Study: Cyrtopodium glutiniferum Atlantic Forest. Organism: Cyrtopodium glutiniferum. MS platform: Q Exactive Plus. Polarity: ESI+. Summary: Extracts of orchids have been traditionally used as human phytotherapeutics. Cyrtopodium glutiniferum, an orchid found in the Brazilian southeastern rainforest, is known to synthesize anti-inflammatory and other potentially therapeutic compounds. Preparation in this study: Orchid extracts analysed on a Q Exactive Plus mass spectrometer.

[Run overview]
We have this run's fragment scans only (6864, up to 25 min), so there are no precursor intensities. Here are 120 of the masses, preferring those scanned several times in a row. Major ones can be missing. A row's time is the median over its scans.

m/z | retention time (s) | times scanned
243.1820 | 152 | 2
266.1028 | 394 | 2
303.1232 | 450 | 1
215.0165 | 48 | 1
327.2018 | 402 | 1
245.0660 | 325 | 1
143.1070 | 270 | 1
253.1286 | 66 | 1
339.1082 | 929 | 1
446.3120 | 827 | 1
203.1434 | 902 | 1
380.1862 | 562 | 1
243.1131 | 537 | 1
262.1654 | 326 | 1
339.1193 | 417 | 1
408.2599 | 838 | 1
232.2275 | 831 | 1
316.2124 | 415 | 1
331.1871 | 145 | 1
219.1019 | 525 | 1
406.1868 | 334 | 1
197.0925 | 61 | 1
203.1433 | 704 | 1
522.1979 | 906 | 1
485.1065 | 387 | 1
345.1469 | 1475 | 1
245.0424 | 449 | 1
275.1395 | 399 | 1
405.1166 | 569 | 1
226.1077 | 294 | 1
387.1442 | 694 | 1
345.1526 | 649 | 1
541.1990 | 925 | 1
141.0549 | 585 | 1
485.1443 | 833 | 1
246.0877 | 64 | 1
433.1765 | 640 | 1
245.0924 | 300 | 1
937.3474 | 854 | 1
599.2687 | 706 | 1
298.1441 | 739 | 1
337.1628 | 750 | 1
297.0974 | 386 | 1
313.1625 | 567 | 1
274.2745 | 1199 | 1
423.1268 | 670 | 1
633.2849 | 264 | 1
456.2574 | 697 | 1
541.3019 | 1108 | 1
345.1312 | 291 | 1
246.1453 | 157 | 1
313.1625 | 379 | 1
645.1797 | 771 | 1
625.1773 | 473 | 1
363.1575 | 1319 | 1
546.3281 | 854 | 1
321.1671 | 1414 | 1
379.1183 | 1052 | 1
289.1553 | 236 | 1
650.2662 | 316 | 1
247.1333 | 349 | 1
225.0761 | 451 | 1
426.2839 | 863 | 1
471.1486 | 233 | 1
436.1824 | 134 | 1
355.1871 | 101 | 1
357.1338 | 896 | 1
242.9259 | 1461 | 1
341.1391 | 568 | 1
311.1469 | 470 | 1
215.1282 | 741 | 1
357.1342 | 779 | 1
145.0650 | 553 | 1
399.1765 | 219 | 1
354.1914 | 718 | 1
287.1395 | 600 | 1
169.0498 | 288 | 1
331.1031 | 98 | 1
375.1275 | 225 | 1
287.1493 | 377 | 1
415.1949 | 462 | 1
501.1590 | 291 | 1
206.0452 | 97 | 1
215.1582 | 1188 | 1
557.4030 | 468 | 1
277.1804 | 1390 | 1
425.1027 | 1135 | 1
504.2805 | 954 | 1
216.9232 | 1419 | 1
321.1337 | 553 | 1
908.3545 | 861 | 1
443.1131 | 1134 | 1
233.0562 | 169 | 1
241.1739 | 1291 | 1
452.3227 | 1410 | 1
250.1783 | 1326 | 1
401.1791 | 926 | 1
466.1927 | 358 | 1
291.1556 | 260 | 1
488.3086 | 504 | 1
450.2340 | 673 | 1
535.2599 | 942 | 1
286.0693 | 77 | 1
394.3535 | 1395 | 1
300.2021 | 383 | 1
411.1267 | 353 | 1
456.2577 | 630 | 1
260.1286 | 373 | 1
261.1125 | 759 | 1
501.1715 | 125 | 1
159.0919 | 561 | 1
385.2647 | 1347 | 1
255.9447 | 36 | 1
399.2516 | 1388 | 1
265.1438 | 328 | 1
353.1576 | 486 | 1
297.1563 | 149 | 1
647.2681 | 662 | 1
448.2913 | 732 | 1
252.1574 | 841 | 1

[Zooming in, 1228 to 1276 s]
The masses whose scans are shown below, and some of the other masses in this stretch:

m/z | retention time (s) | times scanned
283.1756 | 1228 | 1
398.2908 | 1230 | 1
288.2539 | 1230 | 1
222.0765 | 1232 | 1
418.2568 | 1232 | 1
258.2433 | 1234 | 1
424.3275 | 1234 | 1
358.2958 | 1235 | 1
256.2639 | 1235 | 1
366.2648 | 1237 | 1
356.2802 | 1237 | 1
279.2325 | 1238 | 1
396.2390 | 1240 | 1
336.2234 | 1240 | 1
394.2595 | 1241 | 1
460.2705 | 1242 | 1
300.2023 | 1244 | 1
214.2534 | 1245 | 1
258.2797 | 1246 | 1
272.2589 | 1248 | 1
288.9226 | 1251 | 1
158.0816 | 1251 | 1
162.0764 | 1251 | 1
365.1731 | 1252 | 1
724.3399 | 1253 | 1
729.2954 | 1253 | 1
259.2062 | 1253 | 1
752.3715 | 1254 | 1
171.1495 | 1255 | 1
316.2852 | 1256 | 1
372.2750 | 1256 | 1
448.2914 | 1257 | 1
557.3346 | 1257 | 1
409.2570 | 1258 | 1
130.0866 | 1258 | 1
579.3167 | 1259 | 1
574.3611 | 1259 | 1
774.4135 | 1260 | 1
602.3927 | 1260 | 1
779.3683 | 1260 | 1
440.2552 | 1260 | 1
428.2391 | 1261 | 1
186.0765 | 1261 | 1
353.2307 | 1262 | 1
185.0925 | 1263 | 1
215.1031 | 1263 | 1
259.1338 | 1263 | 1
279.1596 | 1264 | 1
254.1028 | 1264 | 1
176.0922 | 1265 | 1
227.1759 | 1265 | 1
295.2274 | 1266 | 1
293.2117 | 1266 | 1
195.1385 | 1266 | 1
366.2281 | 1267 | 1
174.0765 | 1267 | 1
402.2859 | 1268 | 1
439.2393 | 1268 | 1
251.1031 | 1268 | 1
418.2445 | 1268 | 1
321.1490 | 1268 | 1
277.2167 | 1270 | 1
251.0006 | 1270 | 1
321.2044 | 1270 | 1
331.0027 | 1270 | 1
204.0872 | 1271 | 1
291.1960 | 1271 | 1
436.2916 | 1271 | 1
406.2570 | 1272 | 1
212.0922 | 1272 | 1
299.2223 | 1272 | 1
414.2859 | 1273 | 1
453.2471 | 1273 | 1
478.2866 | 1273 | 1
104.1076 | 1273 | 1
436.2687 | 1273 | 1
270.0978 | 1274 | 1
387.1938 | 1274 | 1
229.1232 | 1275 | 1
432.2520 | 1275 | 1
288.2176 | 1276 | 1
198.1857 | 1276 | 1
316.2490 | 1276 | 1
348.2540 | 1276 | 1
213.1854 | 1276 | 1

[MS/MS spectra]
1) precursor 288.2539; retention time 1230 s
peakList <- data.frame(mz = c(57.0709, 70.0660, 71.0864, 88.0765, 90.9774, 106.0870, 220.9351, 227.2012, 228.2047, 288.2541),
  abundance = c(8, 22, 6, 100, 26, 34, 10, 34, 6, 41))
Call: Tentatively Lauryl diethanolamide, CCCCCCCCCCCC(=O)N(CCO)CCO or a related isomer (C16H33NO3, [M+H]+). Class: Fatty Acyls.
Peak assignments: 288.2541 C16H34NO3+ precursor; 227.2012 C14H27O2+ loss of C2H7NO; 106.0870 C4H12NO2+; 88.0765 C4H10NO+; 71.0864 C5H11+; 70.0660 C4H8N+; 57.0709 C4H9+

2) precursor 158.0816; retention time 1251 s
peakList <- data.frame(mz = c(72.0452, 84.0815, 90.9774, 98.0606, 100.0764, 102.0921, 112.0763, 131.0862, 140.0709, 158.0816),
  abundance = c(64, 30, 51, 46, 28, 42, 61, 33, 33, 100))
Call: The ion is C7H12NO3+.
Peak assignments: 158.0816 C7H12NO3+ precursor; 140.0709 C7H10NO2+ loss of H2O; 112.0763 C6H10NO+ loss of CH2O2; 102.0921 C5H12NO+ loss of C2O2; 100.0764 C5H10NO+ loss of C2H2O2; 98.0606 C5H8NO+ loss of C2H4O2; 84.0815 C5H10N+ loss of C2H2O3; 72.0452 C3H6NO+ loss of C4H6O2

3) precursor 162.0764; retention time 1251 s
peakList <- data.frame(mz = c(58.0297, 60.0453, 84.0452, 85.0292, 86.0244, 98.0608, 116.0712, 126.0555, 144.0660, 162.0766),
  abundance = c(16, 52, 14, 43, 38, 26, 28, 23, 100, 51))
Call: The ion is C6H12NO4+.
Peak assignments: 162.0766 C6H12NO4+ precursor; 144.0660 C6H10NO3+ loss of H2O; 126.0555 C6H8NO2+ loss of 2 H2O; 116.0712 C5H10NO2+ loss of CH2O2; 98.0608 C5H8NO+ loss of CH2O2 + H2O; 86.0244 C3H4NO2+ loss of C3H8O2; 85.0292 C4H5O2+ loss of C2H7NO2; 84.0452 C4H6NO+ loss of C2H6O3; 60.0453 C2H6NO+; 58.0297 C2H4NO+
Possible structures (probability): 2-amino-3,4,5,6-tetrahydroxyhexanal, NC(C=O)C(O)C(O)C(O)CO as [M+H-H2O]+ 11%; Glucosamine, NC1C(O)OC(CO)C(O)C1O as [M+H-H2O]+ 5%; 3-amino-2,3-dideoxy-scyllo-inosose, NC1CC(=O)C(O)C(O)C1O as [M+H]+ 3%; something else 81%

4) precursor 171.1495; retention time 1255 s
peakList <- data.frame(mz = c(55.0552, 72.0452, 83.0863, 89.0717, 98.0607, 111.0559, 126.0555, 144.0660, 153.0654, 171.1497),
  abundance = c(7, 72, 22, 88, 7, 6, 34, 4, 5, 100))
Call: Likely formula C9H18N2O ([M+H]+, ion C9H19N2O+).
Peak assignments: 171.1497 C9H19N2O+ precursor; 98.0607 C5H8NO+ loss of C4H11N; 89.0717 C3H9N2O+ loss of C6H10; 83.0863 C6H11+ loss of C3H8N2O; 72.0452 C3H6NO+ loss of C6H13N; 55.0552 C4H7+
Possible structures for C9H18N2O [M+H]+ (probability): 3-Cyclohexyl-1,1-dimethylurea, CN(C)C(=O)NC1CCCCC1 20%; something else 80%

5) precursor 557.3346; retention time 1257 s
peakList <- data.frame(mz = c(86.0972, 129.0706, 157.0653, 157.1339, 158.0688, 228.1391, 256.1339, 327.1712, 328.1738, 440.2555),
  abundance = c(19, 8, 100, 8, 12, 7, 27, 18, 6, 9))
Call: Likely formula C30H44N4O6 ([M+H]+, ion C30H45N4O6+). Class: Carboxylic acids and derivatives.
Peak assignments: 440.2555 C25H34N3O4+; 327.1712 C19H23N2O3+; 256.1339 C16H18NO2+; 228.1391 C15H18NO+; 157.1339 C8H17N2O+; 157.0653 C11H9O+; 129.0706 C10H9+; 86.0972 C5H12N+

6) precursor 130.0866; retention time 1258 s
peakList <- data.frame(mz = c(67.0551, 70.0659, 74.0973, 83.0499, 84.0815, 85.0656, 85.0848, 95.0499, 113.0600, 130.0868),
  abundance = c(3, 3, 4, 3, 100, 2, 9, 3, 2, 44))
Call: Likely formula C6H11NO2 ([M+H]+, ion C6H12NO2+).
Peak assignments: 130.0868 C6H12NO2+ precursor; 84.0815 C5H10N+ loss of CH2O2

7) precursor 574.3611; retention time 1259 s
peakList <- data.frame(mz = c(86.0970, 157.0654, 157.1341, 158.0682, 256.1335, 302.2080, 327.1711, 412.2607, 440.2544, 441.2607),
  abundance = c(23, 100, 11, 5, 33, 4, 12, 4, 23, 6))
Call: Appears at about the same time as scan 5, and together they fit one molecule, C30H44N4O6, as [M+H]+ there and [M+NH4]+ here. Tentatively Turnagainolide B, CCC(C)C1NC(=O)C(C)NC(=O)C(C(C)C)NC(=O)CC(C=Cc2ccccc2)OC(=O)C(C(C)C)NC1=O or a related isomer (C30H44N4O6, [M+NH4]+).
Peak assignments: 412.2607 C24H34N3O3+; 256.1335 C14H16N4O+•; 157.1341 C8H17N2O+; 157.0654 C11H9O+; 86.0970 C5H12N+

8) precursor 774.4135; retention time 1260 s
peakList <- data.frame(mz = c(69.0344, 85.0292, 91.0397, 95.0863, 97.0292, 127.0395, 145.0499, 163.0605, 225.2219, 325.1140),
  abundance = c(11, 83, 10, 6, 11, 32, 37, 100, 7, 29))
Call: Likely formula C34H60O18 ([M+NH4]+, ion C34H64NO18+).
Peak assignments: 325.1140 C12H21O10+; 225.2219 C15H29O+; 163.0605 C6H11O5+; 145.0499 C6H9O4+; 127.0395 C6H7O3+; 97.0292 C5H5O2+; 95.0863 C7H11+; 91.0397 C3H7O3+; 85.0292 C4H5O2+; 69.0344 C4H5O+

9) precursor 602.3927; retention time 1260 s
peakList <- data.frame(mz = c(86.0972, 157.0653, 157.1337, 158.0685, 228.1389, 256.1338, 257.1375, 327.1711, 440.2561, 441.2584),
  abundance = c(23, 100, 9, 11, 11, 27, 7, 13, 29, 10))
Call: Fragments with one fitting formula: 157.0653 C11H9O+, 86.0972 C5H12N+. Often a marker: 86.0972 (leucine or isoleucine immonium); isomers are possible.

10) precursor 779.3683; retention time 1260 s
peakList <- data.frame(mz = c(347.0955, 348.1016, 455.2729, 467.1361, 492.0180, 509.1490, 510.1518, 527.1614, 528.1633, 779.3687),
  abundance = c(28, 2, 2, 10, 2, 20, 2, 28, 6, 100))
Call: Comes out with scan 8, and together they fit one molecule, C34H60O18, as [M+NH4]+ there and [M+Na]+ here. The ion is then C34H60NaO18+.
Peak assignments: 779.3687 C34H60NaO18+ precursor; 527.1614 C18H32NaO16+; 509.1490 C18H30NaO15+

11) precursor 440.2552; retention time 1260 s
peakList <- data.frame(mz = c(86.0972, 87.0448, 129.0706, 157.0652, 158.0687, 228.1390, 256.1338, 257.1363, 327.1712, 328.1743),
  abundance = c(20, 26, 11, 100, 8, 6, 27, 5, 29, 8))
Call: Best ion formula, uncertain: C25H34N3O4+.
Peak assignments: 327.1712 C19H23N2O3+; 256.1338 C16H18NO2+; 228.1390 C15H18NO+; 157.0652 C11H9O+; 129.0706 C10H9+; 87.0448 C4H7O2+; 86.0972 C5H12N+

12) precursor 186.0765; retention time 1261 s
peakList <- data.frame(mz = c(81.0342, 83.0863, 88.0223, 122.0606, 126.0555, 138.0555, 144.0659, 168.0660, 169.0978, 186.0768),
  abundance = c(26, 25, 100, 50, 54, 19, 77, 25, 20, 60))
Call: The ion is C8H12NO4+.
Peak assignments: 186.0768 C8H12NO4+ precursor; 168.0660 C8H10NO3+ loss of H2O; 144.0659 C6H10NO3+ loss of C2H2O; 138.0555 C7H8NO2+ loss of CH4O2; 126.0555 C6H8NO2+ loss of C2H4O2; 122.0606 C7H8NO+ loss of CH2O2 + H2O; 83.0863 C6H11+; 81.0342 C5H5O+
Possible structures (probability): N-Acetyl-D-Mannosamine, CC(=O)NC(C=O)C(O)C(O)C(O)CO as [M+H-2H2O]+ 22%; 2-Acetamidoglucal, CC(=O)NC1=COC(CO)C(O)C1O as [M+H-H2O]+ 6%; CC(=O)NC1C2OCC(O2)C(O)C1O as [M+H-H2O]+ 4%; something else 68%

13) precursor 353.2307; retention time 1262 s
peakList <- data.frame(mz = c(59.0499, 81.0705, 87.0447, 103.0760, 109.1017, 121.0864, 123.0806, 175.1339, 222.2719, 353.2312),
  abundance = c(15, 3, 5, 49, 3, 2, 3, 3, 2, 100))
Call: Fragments with one fitting formula: 109.1017 C8H13+, 103.0760 C5H11O2+, 87.0447 C4H7O2+, 81.0705 C6H9+.

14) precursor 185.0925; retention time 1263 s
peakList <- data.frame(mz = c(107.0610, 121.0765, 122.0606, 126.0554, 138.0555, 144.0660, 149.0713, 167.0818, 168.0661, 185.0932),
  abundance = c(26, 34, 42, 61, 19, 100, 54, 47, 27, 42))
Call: The ion is C8H13N2O3+.
Peak assignments: 185.0932 C8H13N2O3+ precursor; 168.0661 C8H10NO3+ loss of NH3; 167.0818 C8H11N2O2+ loss of H2O; 149.0713 C8H9N2O+ loss of 2 H2O; 144.0660 C6H10NO3+ loss of C2H3N; 138.0555 C7H8NO2+ loss of CH5NO; 126.0554 C6H8NO2+ loss of C2H5NO; 122.0606 C7H8NO+ loss of CH5NO2; 121.0765 C7H9N2+ loss of CH2O2 + H2O; 107.0610 C6H7N2+ loss of C2H6O3

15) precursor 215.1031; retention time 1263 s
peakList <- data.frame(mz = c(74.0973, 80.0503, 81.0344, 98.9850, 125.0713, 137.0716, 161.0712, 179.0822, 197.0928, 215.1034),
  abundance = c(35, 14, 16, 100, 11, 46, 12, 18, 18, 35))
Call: Likely formula C9H14N2O4 ([M+H]+, ion C9H15N2O4+). Class: Diazines.
Peak assignments: 215.1034 C9H15N2O4+ precursor; 197.0928 C9H13N2O3+ loss of H2O; 179.0822 C9H11N2O2+ loss of 2 H2O; 161.0712 C9H9N2O+ loss of 3 H2O; 137.0716 C7H9N2O+ loss of C2H6O3; 125.0713 C6H9N2O+ loss of C3H6O3; 81.0344 C5H5O+; 80.0503 C5H6N+; 74.0973 C4H12N+
Possible structures for C9H14N2O4 [M+H]+ (probability): 1-(5-methylpyrazin-2-yl)butane-1,2,3,4-tetrol, Cc1cnc(C(O)C(O)C(O)CO)cn1 5%; 1-(6-methylpyrazin-2-yl)butane-1,2,3,4-tetrol, Cc1cncc(C(O)C(O)C(O)CO)n1 5%; something else 90%

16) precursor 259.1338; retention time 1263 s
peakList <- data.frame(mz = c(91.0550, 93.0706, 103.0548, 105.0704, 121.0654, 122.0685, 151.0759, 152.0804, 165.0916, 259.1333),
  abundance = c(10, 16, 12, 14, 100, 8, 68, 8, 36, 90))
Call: Likely formula C16H18O3 ([M+H]+, ion C16H19O3+). Class: Stilbenes.
Peak assignments: 259.1333 C16H19O3+ precursor; 165.0916 C10H13O2+ loss of C6H6O; 151.0759 C9H11O2+; 121.0654 C8H9O+; 105.0704 C8H9+; 103.0548 C8H7+; 93.0706 C7H9+; 91.0550 C7H7+

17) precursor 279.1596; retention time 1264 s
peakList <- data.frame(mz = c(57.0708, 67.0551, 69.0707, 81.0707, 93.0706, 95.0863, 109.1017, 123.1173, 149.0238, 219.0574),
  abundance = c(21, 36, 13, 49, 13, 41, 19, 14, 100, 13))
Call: Likely formula C16H22O4 ([M+H]+, ion C16H23O4+). Class: Benzene and substituted derivatives.
Peak assignments: 149.0238 C8H5O3+; 123.1173 C9H15+; 109.1017 C8H13+; 95.0863 C7H11+; 93.0706 C7H9+; 81.0707 C6H9+; 69.0707 C5H9+; 67.0551 C5H7+; 57.0708 C4H9+

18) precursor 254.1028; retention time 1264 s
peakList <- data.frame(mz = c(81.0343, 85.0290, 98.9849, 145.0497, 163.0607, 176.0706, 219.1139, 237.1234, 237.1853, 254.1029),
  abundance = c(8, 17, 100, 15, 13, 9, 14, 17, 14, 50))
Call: The ion is C12H16NO5+. This ion alone may not settle the call. Some main peaks are unassigned, so the spectrum may be mixed.

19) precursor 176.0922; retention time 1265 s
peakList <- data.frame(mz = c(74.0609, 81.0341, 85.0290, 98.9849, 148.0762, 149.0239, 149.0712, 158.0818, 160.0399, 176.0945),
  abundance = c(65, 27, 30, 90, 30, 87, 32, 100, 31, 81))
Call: Precursor loses H2O to 158.0818, C3H9NO2 to 85.0290. Fragments with one fitting formula: 158.0818 C7H12NO3+, 85.0290 C4H5O2+, 74.0609 C3H8NO+.

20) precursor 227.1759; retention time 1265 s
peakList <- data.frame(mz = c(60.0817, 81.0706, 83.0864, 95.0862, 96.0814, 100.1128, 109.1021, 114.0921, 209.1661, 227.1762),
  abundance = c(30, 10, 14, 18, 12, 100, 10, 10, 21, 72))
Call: Best ion formula, uncertain: C12H23N2O2+.
Peak assignments: 227.1762 C12H23N2O2+ precursor; 209.1661 C12H21N2O+ loss of H2O; 114.0921 C6H12NO+; 109.1021 C8H13+; 100.1128 C6H14N+; 96.0814 C6H10N+; 95.0862 C7H11+; 83.0864 C6H11+; 81.0706 C6H9+; 60.0817 C3H10N+

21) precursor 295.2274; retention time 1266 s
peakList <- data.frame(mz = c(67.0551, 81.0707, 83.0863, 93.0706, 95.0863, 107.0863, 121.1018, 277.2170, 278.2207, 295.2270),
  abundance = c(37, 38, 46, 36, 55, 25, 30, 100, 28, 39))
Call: The ion is C18H31O3+.
Peak assignments: 295.2270 C18H31O3+ precursor; 277.2170 C18H29O2+ loss of H2O; 121.1018 C9H13+; 107.0863 C8H11+; 95.0863 C7H11+; 93.0706 C7H9+; 83.0863 C6H11+; 81.0707 C6H9+; 67.0551 C5H7+

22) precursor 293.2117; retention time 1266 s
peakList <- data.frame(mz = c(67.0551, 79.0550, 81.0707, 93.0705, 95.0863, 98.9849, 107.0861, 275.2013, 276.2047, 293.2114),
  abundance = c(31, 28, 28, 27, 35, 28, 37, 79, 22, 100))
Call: The ion is C18H29O3+. Class: Fatty Acyls.
Peak assignments: 293.2114 C18H29O3+ precursor; 275.2013 C18H27O2+ loss of H2O; 107.0861 C8H11+; 95.0863 C7H11+; 93.0705 C7H9+; 81.0707 C6H9+; 79.0550 C6H7+; 67.0551 C5H7+

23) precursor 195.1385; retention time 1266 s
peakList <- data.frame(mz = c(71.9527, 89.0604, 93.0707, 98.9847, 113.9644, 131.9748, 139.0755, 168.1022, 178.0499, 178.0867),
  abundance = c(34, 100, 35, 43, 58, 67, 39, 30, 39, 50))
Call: Likely formula C12H18O2 ([M+H]+, ion C12H19O2+).

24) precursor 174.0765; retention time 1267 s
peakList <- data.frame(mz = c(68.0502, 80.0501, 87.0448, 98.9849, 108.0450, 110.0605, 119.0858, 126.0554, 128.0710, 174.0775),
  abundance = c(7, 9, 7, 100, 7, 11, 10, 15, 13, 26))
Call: Best ion formula, uncertain: C7H12NO4+.

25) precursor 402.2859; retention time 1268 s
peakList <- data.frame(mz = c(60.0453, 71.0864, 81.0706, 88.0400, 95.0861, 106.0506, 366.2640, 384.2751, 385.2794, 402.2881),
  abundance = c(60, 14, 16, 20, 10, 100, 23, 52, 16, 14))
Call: Likely formula C21H39NO6 ([M+H]+, ion C21H40NO6+).
Peak assignments: 402.2881 C21H40NO6+ precursor; 106.0506 C3H8NO3+; 95.0861 C7H11+; 88.0400 C3H6NO2+; 81.0706 C6H9+; 71.0864 C5H11+; 60.0453 C2H6NO+

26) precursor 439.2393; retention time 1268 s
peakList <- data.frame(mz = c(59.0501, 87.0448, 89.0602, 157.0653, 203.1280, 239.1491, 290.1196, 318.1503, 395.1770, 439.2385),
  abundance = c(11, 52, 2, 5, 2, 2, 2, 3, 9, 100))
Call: Best ion formula, uncertain: C29H31N2O2+.
Peak assignments: 439.2385 C29H31N2O2+ precursor; 395.1770 C26H23N2O2+ loss of C3H8; 318.1503 C21H20NO2+; 290.1196 C19H16NO2+; 157.0653 C11H9O+; 87.0448 C4H7O2+; 59.0501 C3H7O+

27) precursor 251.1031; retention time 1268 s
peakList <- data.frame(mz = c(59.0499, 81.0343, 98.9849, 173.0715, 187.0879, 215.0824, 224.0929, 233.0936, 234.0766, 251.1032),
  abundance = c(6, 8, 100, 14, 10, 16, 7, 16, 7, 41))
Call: Best ion formula, uncertain: C12H15N2O4+. Some main peaks are unassigned, so the spectrum may be mixed.

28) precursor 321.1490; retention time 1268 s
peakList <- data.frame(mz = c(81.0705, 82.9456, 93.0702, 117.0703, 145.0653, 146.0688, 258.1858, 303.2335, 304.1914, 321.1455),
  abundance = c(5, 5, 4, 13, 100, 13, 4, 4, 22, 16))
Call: Tentative formulas, best first: C21H21O3+ 0.76. Assuming C21H21O3+: assigned ions: 145.0653 C10H9O+, 117.0703 C9H9+, 81.0705 C6H9+.

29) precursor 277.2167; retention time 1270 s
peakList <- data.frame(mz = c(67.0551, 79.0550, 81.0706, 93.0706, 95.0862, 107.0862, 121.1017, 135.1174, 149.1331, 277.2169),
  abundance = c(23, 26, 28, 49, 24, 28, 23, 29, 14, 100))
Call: The ion is C18H29O2+.
Peak assignments: 277.2169 C18H29O2+ precursor; 149.1331 C11H17+; 135.1174 C10H15+; 121.1017 C9H13+; 107.0862 C8H11+; 95.0862 C7H11+; 93.0706 C7H9+; 81.0706 C6H9+; 79.0550 C6H7+; 67.0551 C5H7+

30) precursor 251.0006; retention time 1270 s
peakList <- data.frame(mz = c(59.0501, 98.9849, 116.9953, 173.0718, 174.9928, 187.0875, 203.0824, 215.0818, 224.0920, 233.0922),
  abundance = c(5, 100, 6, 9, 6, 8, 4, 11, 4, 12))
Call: Likely formula C6H13Cl2O4P ([M+H]+, ion C6H14Cl2O4P+).

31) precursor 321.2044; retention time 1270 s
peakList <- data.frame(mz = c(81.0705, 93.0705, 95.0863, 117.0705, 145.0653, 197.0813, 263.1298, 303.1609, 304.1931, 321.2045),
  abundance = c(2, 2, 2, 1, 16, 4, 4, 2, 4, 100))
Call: Best ion formula, uncertain: C17H30NaO4+.
Peak assignments: 321.2045 C17H30NaO4+ precursor; 145.0653 C10H9O+; 117.0705 C9H9+; 95.0863 C7H11+; 93.0705 C7H9+; 81.0705 C6H9+

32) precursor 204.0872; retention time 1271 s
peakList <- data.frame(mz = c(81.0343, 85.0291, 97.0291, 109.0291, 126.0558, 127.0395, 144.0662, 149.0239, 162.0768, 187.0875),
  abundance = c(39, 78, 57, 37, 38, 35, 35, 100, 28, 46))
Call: The ion is C8H14NO5+.
Peak assignments: 162.0768 C6H12NO4+ loss of C2H2O; 144.0662 C6H10NO3+ loss of C2H4O2; 127.0395 C6H7O3+ loss of C2H7NO2; 126.0558 C6H8NO2+ loss of C2H6O3; 109.0291 C6H5O2+; 97.0291 C5H5O2+; 85.0291 C4H5O2+; 81.0343 C5H5O+

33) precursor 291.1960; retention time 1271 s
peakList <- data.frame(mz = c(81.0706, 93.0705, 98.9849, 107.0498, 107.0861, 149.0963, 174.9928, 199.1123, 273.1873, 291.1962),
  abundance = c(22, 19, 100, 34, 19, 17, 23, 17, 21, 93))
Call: The ion is C18H27O3+.
Peak assignments: 291.1962 C18H27O3+ precursor; 149.0963 C10H13O+; 107.0861 C8H11+; 107.0498 C7H7O+; 93.0705 C7H9+; 81.0706 C6H9+

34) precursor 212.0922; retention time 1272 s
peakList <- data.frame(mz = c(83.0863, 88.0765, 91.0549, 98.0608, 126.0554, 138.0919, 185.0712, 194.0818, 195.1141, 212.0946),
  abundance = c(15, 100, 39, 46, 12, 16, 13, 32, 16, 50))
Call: The ion is C10H14NO4+.
Peak assignments: 212.0946 C10H14NO4+ precursor; 194.0818 C10H12NO3+ loss of H2O; 138.0919 C8H12NO+ loss of C2H2O3; 126.0554 C6H8NO2+ loss of C4H6O2; 98.0608 C5H8NO+; 91.0549 C7H7+; 88.0765 C4H10NO+; 83.0863 C6H11+

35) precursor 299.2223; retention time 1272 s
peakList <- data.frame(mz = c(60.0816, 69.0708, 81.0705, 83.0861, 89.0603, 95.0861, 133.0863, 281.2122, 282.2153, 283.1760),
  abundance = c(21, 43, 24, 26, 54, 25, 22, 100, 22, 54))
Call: Likely formula C17H30O4 ([M+H]+, ion C17H31O4+).
Peak assignments: 281.2122 C17H29O3+ loss of H2O; 95.0861 C7H11+; 83.0861 C6H11+; 81.0705 C6H9+; 69.0708 C5H9+

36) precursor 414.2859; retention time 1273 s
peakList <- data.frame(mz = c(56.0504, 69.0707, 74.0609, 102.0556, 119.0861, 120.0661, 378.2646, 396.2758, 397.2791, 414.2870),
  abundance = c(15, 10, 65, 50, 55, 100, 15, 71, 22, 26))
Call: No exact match. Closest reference: FA 16:1 amide of homoserine ([M+H]+ 356.2795), shifted by +58.0055 (+C2H2O2). Likely C22H39NO6, observed as [M+H]+. The scaffold is a hypothesis.
Peak assignments: 414.2870 C22H40NO6+ precursor; 396.2758 C22H38NO5+ loss of H2O; 120.0661 C4H10NO3+; 102.0556 C4H8NO2+; 74.0609 C3H8NO+; 69.0707 C5H9+; 56.0504 C3H6N+

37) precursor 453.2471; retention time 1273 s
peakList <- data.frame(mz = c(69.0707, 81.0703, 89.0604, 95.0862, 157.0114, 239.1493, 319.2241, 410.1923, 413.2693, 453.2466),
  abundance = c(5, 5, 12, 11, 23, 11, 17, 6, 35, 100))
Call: Fragments with one fitting formula: 95.0862 C7H11+, 89.0604 C4H9O2+, 81.0703 C6H9+, 69.0707 C5H9+. Often a marker: 89.0604 (polyethylene glycol unit); isomers are possible.

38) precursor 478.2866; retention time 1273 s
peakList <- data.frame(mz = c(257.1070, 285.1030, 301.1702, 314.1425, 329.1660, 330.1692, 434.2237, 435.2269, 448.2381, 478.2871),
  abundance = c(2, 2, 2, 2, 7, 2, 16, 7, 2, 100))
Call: Likely formula C32H35N3O ([M+H]+, ion C32H36N3O+).
Peak assignments: 478.2871 C32H36N3O+ precursor; 434.2237 C29H28N3O+ loss of C3H8; 329.1660 C22H21N2O+; 314.1425 C21H18N2O+•; 285.1030 C19H13N2O+

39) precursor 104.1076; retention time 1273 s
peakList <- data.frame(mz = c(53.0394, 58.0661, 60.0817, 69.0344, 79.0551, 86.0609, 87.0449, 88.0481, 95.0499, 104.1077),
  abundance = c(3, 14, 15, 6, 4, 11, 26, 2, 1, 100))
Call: The ion is C5H14NO+.

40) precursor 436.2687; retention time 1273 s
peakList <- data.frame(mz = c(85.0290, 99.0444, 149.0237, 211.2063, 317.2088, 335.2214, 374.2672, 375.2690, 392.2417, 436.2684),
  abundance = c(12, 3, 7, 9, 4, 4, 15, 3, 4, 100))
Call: Likely formula C22H39NO6 ([M+Na]+, ion C22H39NNaO6+). This scan alone may not settle the call.
Peak assignments: 436.2684 C22H39NNaO6+ precursor; 392.2417 C20H35NNaO5+ loss of C2H4O; 335.2214 C18H32NaO4+; 211.2063 C14H27O+; 149.0237 C8H5O3+; 99.0444 C5H7O2+; 85.0290 C4H5O2+

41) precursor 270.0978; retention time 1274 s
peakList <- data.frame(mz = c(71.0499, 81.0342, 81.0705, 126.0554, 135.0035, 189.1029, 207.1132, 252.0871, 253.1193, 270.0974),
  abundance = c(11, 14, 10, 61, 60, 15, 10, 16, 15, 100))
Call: Best ion formula, uncertain: C12H16NO6+. The call may need more than this one scan.
Peak assignments: 270.0974 C12H16NO6+ precursor; 252.0871 C12H14NO5+ loss of H2O; 126.0554 C6H8NO2+; 81.0705 C6H9+; 81.0342 C5H5O+; 71.0499 C4H7O+

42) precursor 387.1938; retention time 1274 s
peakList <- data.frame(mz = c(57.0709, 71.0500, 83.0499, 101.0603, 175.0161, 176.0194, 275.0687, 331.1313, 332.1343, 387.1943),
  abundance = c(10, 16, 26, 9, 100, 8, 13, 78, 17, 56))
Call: Best ion formula, uncertain: C21H27N2O5+.

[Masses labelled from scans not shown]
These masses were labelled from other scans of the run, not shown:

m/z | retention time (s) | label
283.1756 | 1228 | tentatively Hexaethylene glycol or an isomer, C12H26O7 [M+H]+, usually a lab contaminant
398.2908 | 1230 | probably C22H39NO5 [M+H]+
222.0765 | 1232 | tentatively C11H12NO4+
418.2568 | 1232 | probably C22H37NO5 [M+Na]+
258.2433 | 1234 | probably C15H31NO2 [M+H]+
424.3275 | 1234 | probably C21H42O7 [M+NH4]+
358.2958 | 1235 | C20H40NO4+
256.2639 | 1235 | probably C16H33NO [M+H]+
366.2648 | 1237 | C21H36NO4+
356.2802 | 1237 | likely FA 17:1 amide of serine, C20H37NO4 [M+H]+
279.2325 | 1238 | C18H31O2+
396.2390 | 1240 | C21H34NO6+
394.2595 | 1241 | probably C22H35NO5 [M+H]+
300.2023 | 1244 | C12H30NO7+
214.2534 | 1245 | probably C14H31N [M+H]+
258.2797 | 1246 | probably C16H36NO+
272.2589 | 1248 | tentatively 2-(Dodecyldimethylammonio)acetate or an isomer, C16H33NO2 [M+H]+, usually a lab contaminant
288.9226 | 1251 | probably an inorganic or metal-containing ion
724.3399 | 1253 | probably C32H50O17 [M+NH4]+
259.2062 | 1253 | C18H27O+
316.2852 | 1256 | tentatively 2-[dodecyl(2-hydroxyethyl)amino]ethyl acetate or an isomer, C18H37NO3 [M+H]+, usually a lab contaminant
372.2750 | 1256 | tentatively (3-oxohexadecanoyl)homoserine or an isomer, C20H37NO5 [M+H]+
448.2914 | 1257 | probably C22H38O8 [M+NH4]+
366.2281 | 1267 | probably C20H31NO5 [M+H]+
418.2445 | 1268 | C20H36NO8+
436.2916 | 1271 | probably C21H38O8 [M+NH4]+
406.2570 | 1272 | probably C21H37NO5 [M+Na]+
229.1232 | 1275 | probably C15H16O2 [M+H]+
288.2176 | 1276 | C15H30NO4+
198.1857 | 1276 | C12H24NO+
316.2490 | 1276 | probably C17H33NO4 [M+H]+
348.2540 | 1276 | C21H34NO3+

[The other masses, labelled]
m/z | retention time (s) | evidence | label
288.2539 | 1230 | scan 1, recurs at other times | tentatively Lauryl diethanolamide or an isomer, C16H33NO3 [M+H]+, usually a lab contaminant (perhaps background, or a peak's tail)
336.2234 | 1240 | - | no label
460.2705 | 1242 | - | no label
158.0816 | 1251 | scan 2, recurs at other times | C7H12NO3+ (perhaps background, or a peak's tail)
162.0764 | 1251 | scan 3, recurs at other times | C6H12NO4+ (perhaps background, or a peak's tail)
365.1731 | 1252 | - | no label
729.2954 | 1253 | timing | probably [M+Na]+ of the molecule that gives 724.3399 (C32H50O17)
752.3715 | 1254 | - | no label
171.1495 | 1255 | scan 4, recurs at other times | probably C9H18N2O [M+H]+ (perhaps background, or a peak's tail)
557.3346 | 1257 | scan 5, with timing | probably [M+H]+ of the molecule that gives 574.3611 (tentatively Turnagainolide B or an isomer)
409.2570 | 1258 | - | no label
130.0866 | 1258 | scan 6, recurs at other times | probably C6H11NO2 [M+H]+ (perhaps background, or a peak's tail)
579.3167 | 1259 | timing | probably [M+Na]+ of the molecule that gives 574.3611 (tentatively Turnagainolide B or an isomer)
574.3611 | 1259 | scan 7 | tentatively Turnagainolide B or an isomer, C30H44N4O6 [M+NH4]+
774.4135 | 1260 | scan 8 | probably C34H60O18 [M+NH4]+
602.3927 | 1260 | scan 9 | no label
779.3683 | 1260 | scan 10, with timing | probably [M+Na]+ of the molecule that gives 774.4135 (C34H60O18)
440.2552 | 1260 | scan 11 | tentatively C25H34N3O4+
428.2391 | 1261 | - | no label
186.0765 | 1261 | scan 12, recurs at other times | C8H12NO4+ (perhaps background, or a peak's tail)
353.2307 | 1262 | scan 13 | no label
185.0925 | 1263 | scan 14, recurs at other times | C8H13N2O3+ (perhaps background, or a peak's tail)
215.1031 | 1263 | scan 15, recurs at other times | probably C9H14N2O4 [M+H]+ (perhaps background, or a peak's tail)
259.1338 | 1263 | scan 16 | probably C16H18O3 [M+H]+
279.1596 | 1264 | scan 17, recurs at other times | probably C16H22O4 [M+H]+ (perhaps background, or a peak's tail)
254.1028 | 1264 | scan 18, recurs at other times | probably C12H16NO5+ (the spectrum may be mixed) (perhaps background, or a peak's tail)
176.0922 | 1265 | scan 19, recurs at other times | no label (perhaps background, or a peak's tail)
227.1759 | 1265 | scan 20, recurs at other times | tentatively C12H23N2O2+ (perhaps background, or a peak's tail)
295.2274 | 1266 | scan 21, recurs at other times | C18H31O3+ (perhaps background, or a peak's tail)
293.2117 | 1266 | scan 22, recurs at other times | C18H29O3+ (perhaps background, or a peak's tail)
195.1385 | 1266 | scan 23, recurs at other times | probably C12H18O2 [M+H]+ (perhaps background, or a peak's tail)
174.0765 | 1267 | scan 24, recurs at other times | tentatively C7H12NO4+ (perhaps background, or a peak's tail)
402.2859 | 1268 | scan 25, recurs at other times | probably C21H39NO6 [M+H]+ (perhaps background, or a peak's tail)
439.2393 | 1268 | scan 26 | tentatively C29H31N2O2+
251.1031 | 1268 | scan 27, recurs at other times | tentatively C12H15N2O4+ (the spectrum may be mixed) (perhaps background, or a peak's tail)
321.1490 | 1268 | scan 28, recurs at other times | no label (perhaps background, or a peak's tail)
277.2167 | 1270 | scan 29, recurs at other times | C18H29O2+ (perhaps background, or a peak's tail)
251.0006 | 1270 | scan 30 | probably C6H13Cl2O4P [M+H]+
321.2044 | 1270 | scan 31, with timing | probably [M+Na]+ of the molecule that gives 299.2223 (C17H30O4)
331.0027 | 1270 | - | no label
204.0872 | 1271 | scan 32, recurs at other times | C8H14NO5+ (perhaps background, or a peak's tail)
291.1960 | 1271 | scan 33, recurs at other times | C18H27O3+ (perhaps background, or a peak's tail)
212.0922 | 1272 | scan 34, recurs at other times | C10H14NO4+ (perhaps background, or a peak's tail)
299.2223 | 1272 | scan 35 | probably C17H30O4 [M+H]+
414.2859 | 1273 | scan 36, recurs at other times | probably C22H39NO6 [M+H]+ (perhaps background, or a peak's tail)
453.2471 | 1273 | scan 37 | no label
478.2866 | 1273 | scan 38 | probably C32H35N3O [M+H]+
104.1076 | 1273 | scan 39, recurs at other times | probably C5H14NO+ (perhaps background, or a peak's tail)
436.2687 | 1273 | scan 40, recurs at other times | probably C22H39NO6 [M+Na]+ (perhaps background, or a peak's tail)
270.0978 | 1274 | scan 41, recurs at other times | tentatively C12H16NO6+ (perhaps background, or a peak's tail)
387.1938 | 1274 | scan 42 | tentatively C21H27N2O5+
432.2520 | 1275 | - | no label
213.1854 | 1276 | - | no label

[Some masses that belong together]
- At 1253 s, 2 masses probably come from one molecule, C32H50O17: 724.3399 [M+NH4]+ and 729.2954 [M+Na]+.
- At 1259 s, 3 masses probably come from one molecule, tentatively Turnagainolide B or an isomer (C30H44N4O6): 574.3611 [M+NH4]+, 557.3346 [M+H]+ and 579.3167 [M+Na]+.
- At 1260 s, 2 masses probably come from one molecule, C34H60O18: 774.4135 [M+NH4]+ and 779.3683 [M+Na]+.
- At 1272 s, 2 masses probably come from one molecule, C17H30O4: 299.2223 [M+H]+ and 321.2044 [M+Na]+.